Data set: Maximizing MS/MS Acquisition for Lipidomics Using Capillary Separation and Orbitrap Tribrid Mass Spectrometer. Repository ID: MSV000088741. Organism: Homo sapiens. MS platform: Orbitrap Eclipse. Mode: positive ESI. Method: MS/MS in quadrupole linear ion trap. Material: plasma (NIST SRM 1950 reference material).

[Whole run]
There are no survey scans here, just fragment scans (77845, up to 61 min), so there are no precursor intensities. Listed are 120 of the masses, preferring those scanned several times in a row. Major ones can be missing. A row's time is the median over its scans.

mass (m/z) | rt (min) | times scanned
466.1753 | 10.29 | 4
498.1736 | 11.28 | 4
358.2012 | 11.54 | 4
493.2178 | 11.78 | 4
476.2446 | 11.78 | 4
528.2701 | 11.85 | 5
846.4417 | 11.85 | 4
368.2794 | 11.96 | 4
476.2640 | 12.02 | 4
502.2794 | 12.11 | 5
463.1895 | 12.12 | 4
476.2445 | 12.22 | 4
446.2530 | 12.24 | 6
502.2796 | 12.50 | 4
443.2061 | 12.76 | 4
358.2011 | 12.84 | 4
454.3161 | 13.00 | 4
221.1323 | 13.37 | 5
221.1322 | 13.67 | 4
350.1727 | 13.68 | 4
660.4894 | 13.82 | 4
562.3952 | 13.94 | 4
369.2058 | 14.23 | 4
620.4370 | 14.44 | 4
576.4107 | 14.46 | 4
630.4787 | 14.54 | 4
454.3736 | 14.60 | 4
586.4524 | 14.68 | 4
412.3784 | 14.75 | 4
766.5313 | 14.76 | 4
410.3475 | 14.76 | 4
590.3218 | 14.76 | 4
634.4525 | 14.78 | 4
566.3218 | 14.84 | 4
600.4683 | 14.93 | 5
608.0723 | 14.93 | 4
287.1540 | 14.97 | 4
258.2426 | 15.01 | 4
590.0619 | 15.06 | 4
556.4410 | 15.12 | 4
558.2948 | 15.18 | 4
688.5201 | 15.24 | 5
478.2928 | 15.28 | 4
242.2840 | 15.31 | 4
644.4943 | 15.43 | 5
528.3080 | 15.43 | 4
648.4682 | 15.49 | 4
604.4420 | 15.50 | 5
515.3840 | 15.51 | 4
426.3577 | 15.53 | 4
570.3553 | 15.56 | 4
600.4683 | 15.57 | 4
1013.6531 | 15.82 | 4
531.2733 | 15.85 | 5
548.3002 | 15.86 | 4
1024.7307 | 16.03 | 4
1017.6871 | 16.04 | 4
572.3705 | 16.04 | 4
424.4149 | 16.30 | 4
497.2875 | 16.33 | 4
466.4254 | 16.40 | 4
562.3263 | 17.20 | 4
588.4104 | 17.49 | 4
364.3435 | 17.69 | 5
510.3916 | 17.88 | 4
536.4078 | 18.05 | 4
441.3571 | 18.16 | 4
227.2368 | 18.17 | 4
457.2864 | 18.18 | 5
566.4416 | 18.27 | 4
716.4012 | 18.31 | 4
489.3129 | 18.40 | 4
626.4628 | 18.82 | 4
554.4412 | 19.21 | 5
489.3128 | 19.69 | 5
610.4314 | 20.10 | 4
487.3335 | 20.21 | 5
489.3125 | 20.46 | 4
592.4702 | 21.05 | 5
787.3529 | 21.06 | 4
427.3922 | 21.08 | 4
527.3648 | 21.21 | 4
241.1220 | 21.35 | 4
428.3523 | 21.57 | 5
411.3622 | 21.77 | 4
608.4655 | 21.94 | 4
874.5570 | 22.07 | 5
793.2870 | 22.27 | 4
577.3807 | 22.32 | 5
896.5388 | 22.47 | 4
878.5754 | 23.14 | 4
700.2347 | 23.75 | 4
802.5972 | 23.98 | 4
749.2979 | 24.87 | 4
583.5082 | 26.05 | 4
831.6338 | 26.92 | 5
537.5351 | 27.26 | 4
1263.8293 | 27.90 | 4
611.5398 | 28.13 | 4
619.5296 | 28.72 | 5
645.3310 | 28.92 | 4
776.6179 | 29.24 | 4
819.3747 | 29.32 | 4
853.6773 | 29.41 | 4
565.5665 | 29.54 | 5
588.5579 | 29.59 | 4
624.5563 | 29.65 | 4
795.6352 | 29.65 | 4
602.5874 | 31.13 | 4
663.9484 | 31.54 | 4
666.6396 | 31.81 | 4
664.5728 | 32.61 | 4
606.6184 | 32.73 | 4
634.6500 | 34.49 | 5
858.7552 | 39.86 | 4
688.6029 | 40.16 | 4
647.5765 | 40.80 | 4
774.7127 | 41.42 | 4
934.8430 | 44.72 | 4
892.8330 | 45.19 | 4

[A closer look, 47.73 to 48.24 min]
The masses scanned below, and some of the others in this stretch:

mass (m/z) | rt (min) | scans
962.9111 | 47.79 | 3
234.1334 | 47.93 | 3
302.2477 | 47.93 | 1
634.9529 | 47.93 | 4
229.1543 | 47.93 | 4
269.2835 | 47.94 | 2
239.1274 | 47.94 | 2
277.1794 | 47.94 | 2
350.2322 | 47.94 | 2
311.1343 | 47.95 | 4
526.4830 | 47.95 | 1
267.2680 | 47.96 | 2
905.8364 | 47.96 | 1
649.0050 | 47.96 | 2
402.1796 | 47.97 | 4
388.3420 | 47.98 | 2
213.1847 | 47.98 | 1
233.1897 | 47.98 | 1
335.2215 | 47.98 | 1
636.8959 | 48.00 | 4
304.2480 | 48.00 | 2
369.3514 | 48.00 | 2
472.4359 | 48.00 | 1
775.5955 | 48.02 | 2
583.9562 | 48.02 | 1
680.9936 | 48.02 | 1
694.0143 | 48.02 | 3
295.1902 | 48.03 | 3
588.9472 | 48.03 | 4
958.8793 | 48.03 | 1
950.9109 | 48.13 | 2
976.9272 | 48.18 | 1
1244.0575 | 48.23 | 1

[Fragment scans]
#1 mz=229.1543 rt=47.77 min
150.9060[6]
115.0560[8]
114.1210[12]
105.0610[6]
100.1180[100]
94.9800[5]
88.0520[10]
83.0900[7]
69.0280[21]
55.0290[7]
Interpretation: Best ion formula, uncertain: C11H21N2O3+. A better scan would help confirm this. Some main peaks are unassigned, so the spectrum may be mixed.

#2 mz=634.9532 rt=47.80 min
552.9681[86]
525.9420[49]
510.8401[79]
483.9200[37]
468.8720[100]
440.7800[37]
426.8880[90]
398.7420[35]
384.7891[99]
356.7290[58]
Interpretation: Reads as inorganic or metal-containing ion.

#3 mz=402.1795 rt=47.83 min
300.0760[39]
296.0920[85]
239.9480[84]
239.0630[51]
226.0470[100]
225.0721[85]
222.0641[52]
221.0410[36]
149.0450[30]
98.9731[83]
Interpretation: Not annotated.

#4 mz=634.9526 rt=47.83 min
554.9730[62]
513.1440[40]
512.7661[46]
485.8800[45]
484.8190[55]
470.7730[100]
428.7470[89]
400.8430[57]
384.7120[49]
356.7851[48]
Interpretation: Reads as inorganic or metal-containing ion.

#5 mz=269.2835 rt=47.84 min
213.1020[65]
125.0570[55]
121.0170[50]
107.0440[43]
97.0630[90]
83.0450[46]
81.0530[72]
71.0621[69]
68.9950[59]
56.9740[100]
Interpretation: Unassigned.

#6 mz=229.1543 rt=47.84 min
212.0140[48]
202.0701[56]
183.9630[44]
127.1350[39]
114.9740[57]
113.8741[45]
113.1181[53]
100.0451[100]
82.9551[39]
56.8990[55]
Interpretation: Best ion formula, uncertain: C11H21N2O3+. A better scan would help confirm this. Some main peaks are unassigned, so the spectrum may be mixed.

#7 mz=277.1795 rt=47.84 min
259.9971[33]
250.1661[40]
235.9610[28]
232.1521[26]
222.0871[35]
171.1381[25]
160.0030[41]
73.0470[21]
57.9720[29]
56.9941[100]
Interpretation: Not annotated.

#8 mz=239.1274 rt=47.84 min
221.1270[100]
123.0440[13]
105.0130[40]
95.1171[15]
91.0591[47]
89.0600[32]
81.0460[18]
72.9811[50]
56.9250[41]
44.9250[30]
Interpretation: Unknown.

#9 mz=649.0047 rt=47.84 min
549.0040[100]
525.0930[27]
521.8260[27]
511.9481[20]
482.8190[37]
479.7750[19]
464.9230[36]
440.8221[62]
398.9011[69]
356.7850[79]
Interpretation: Reads as inorganic or metal-containing ion.

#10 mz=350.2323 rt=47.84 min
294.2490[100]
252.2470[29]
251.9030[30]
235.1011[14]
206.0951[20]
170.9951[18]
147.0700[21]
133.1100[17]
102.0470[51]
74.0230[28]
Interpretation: Best ion formula, uncertain: C20H32NO4+. Some main peaks are unassigned, so the spectrum may be mixed.

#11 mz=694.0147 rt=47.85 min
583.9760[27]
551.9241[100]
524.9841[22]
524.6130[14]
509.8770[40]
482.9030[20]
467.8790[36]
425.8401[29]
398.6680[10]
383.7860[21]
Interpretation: Reads as inorganic or metal-containing ion.

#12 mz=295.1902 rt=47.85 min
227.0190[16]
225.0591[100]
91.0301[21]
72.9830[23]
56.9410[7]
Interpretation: Best ion formula, uncertain: C17H27O4+. Another ion of the same compound would help confirm this. Some main peaks are unassigned, so the spectrum may be mixed.

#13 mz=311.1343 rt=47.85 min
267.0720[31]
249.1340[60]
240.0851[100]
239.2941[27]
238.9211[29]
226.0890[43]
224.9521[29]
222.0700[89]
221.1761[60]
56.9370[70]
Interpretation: Reads as siloxane background ion. A better scan would help confirm this.

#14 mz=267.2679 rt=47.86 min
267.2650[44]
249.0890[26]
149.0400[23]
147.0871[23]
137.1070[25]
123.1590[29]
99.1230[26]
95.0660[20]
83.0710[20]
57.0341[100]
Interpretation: Best ion formula, uncertain: C18H35O+. Some main peaks are unassigned, so the spectrum may be mixed.

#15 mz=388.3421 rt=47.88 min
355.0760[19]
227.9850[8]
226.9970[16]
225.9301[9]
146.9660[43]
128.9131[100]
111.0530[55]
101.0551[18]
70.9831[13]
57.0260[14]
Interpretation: Best ion formula, uncertain: C22H46NO4+. Some main peaks are unassigned, so the spectrum may be mixed.

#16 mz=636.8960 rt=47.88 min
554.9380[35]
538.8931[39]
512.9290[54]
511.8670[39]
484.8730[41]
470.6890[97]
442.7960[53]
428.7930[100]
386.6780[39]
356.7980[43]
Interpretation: Reads as inorganic or metal-containing ion.

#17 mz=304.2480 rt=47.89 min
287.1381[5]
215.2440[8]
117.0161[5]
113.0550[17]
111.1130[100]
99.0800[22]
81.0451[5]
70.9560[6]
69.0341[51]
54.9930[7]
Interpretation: Best ion formula, uncertain: C16H34NO4+. Some main peaks are unassigned, so the spectrum may be mixed.

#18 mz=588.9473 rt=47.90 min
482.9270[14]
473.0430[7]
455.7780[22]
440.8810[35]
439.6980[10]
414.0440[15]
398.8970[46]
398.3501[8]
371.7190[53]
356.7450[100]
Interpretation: Reads as inorganic or metal-containing ion.

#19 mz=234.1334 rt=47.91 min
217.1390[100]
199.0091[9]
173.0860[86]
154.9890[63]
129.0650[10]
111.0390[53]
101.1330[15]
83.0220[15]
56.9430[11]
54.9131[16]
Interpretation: Best ion formula, uncertain: C10H20NO5+. Some main peaks are unassigned, so the spectrum may be mixed.

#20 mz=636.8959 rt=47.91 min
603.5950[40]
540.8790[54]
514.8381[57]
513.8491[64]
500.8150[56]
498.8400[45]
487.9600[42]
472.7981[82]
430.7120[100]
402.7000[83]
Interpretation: Reads as inorganic or metal-containing ion.

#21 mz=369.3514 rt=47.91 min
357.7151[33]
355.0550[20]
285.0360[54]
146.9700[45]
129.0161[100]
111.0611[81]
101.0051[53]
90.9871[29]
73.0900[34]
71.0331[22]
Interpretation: Best ion formula, uncertain: C27H45+. May be an in-source fragment. Some main peaks are unassigned, so the spectrum may be mixed.

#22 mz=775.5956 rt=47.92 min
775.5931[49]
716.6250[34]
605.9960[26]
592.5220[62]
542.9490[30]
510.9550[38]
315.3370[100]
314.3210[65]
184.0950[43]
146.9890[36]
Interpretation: A weak lead: PC 34:2, C42H80NO8P, [M+NH4]+.

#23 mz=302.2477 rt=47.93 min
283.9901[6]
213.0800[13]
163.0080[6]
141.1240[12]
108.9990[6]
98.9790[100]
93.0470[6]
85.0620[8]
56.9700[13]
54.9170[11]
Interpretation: Best ion formula, uncertain: C20H32NO+. Some main peaks are unassigned, so the spectrum may be mixed.

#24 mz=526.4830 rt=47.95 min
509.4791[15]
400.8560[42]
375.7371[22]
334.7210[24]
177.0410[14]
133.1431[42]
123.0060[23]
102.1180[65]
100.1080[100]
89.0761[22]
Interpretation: Best ion formula, uncertain: C32H64NO4+. Some main peaks are unassigned, so the spectrum may be mixed.

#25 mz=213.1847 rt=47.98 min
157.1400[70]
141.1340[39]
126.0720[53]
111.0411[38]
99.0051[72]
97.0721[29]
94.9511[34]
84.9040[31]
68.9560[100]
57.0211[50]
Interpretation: Best ion formula, uncertain: C13H25O2+. Some main peaks are unassigned, so the spectrum may be mixed.

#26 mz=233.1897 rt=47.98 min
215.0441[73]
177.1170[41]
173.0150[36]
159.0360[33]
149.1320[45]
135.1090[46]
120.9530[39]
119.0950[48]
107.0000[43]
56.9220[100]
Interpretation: Not annotated.

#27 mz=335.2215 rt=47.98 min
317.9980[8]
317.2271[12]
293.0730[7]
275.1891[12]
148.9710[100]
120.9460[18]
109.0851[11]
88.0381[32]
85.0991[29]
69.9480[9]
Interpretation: Best ion formula, uncertain: C20H31O4+. A better scan would help confirm this.

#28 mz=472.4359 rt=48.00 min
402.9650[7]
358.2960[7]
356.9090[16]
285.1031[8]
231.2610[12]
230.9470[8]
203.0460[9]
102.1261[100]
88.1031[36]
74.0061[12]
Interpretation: Best ion formula, uncertain: C28H58NO4+. Some main peaks are unassigned, so the spectrum may be mixed.

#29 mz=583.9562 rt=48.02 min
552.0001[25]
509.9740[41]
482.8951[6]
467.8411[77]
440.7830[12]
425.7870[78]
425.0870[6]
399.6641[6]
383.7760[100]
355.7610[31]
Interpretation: Reads as inorganic or metal-containing ion.

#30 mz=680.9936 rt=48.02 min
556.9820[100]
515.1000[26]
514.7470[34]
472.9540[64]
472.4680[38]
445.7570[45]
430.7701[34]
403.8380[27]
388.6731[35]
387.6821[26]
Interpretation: Reads as inorganic or metal-containing ion.

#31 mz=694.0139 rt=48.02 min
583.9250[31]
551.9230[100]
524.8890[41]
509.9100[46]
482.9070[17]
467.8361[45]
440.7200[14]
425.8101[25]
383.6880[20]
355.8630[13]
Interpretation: Reads as inorganic or metal-containing ion.

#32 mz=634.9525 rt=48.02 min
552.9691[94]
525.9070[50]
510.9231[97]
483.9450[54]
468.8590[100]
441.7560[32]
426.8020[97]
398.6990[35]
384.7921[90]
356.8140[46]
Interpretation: Reads as inorganic or metal-containing ion.

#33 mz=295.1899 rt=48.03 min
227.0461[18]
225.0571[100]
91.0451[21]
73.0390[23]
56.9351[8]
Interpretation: Reads as siloxane background ion. A better scan would help confirm this.

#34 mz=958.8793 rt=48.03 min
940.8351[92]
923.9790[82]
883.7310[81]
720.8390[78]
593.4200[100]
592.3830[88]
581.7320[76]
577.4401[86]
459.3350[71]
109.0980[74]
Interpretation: Best ion formula, uncertain: C61H116NO6+. Some main peaks are unassigned, so the spectrum may be mixed.

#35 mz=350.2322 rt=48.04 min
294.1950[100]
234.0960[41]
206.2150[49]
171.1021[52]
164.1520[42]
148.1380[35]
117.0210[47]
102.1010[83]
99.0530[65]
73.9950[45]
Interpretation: Best ion formula, uncertain: C20H32NO4+. A better scan would help confirm this. Some main peaks are unassigned, so the spectrum may be mixed.

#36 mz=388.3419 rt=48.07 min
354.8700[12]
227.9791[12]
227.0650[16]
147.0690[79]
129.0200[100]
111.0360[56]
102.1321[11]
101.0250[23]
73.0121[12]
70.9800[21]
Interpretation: Best ion formula, uncertain: C22H46NO4+.

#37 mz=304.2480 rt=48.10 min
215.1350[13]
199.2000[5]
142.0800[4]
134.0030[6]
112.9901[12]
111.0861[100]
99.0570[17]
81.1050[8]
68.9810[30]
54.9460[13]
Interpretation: Best ion formula, uncertain: C16H34NO4+. A better scan would help confirm this. Some main peaks are unassigned, so the spectrum may be mixed.

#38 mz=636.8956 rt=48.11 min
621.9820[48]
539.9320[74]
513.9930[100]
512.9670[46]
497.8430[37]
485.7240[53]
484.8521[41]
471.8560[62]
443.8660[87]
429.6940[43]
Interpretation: Reads as inorganic or metal-containing ion.

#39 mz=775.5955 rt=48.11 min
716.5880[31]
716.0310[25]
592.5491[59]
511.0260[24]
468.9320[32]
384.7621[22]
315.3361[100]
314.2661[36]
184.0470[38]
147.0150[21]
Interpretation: Likely the lipid PC 34:2 (C42H80NO8P, [M+NH4]+).

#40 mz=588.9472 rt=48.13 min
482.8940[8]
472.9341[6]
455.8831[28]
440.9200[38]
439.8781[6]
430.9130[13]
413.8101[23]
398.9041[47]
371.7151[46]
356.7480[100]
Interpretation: Reads as inorganic or metal-containing ion.

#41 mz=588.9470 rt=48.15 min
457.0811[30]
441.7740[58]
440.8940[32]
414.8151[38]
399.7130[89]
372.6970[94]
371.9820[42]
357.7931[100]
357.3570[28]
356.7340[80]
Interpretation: Reads as inorganic or metal-containing ion.

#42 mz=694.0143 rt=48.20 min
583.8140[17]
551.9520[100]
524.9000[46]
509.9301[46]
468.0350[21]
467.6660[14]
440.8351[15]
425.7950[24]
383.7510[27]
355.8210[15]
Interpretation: Reads as inorganic or metal-containing ion.

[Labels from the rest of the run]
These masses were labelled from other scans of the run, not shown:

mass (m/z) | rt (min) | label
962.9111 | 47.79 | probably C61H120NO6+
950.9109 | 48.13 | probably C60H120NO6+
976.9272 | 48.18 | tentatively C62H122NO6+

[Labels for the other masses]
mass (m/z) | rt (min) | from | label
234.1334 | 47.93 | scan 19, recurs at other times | tentatively C10H20NO5+ (the spectrum may be mixed) (perhaps background, or a peak's tail)
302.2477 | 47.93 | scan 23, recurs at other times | tentatively C20H32NO+ (the spectrum may be mixed) (perhaps background, or a peak's tail)
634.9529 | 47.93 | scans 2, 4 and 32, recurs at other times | probably an inorganic or metal-containing ion (perhaps background, or a peak's tail)
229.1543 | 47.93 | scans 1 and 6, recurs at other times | tentatively C11H21N2O3+ (the spectrum may be mixed) (perhaps background, or a peak's tail)
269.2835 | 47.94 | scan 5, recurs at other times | unassigned (perhaps background, or a peak's tail)
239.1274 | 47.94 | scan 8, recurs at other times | unassigned (perhaps background, or a peak's tail)
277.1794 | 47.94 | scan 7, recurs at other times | unassigned (perhaps background, or a peak's tail)
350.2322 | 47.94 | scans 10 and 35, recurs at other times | tentatively C20H32NO4+ (the spectrum may be mixed) (perhaps background, or a peak's tail)
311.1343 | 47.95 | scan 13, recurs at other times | probably a siloxane background ion (perhaps background, or a peak's tail)
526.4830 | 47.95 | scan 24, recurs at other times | tentatively C32H64NO4+ (the spectrum may be mixed) (perhaps background, or a peak's tail)
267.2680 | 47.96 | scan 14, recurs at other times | tentatively C18H35O+ (the spectrum may be mixed) (perhaps background, or a peak's tail)
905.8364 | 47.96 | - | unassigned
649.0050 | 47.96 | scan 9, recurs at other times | probably an inorganic or metal-containing ion (perhaps background, or a peak's tail)
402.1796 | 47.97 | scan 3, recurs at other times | unassigned (perhaps background, or a peak's tail)
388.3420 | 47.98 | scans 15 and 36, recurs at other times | tentatively C22H46NO4+ (the spectrum may be mixed) (perhaps background, or a peak's tail)
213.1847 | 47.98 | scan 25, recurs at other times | tentatively C13H25O2+ (the spectrum may be mixed) (perhaps background, or a peak's tail)
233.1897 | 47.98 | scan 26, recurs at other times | unassigned (perhaps background, or a peak's tail)
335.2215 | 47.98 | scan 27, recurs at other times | tentatively C20H31O4+ (perhaps background, or a peak's tail)
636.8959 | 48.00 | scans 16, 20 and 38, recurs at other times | probably an inorganic or metal-containing ion (perhaps background, or a peak's tail)
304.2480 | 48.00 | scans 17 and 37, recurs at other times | tentatively C16H34NO4+ (the spectrum may be mixed) (perhaps background, or a peak's tail)
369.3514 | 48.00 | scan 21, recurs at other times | tentatively C27H45+ (the spectrum may be mixed) (perhaps background, or a peak's tail)
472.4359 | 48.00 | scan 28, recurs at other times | tentatively C28H58NO4+ (the spectrum may be mixed) (perhaps background, or a peak's tail)
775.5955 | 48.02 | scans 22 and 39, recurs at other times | likely PC 34:2, C42H80NO8P [M+NH4]+ (perhaps background, or a peak's tail)
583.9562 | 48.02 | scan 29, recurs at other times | probably an inorganic or metal-containing ion (perhaps background, or a peak's tail)
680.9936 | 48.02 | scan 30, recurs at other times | probably an inorganic or metal-containing ion (perhaps background, or a peak's tail)
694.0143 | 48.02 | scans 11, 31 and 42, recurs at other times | probably an inorganic or metal-containing ion (perhaps background, or a peak's tail)
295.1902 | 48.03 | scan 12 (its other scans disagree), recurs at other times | tentatively C17H27O4+ (the spectrum may be mixed) (perhaps background, or a peak's tail)
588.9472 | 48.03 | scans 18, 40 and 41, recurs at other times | probably an inorganic or metal-containing ion (perhaps background, or a peak's tail)
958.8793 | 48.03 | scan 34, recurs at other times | tentatively C61H116NO6+ (the spectrum may be mixed) (perhaps background, or a peak's tail)
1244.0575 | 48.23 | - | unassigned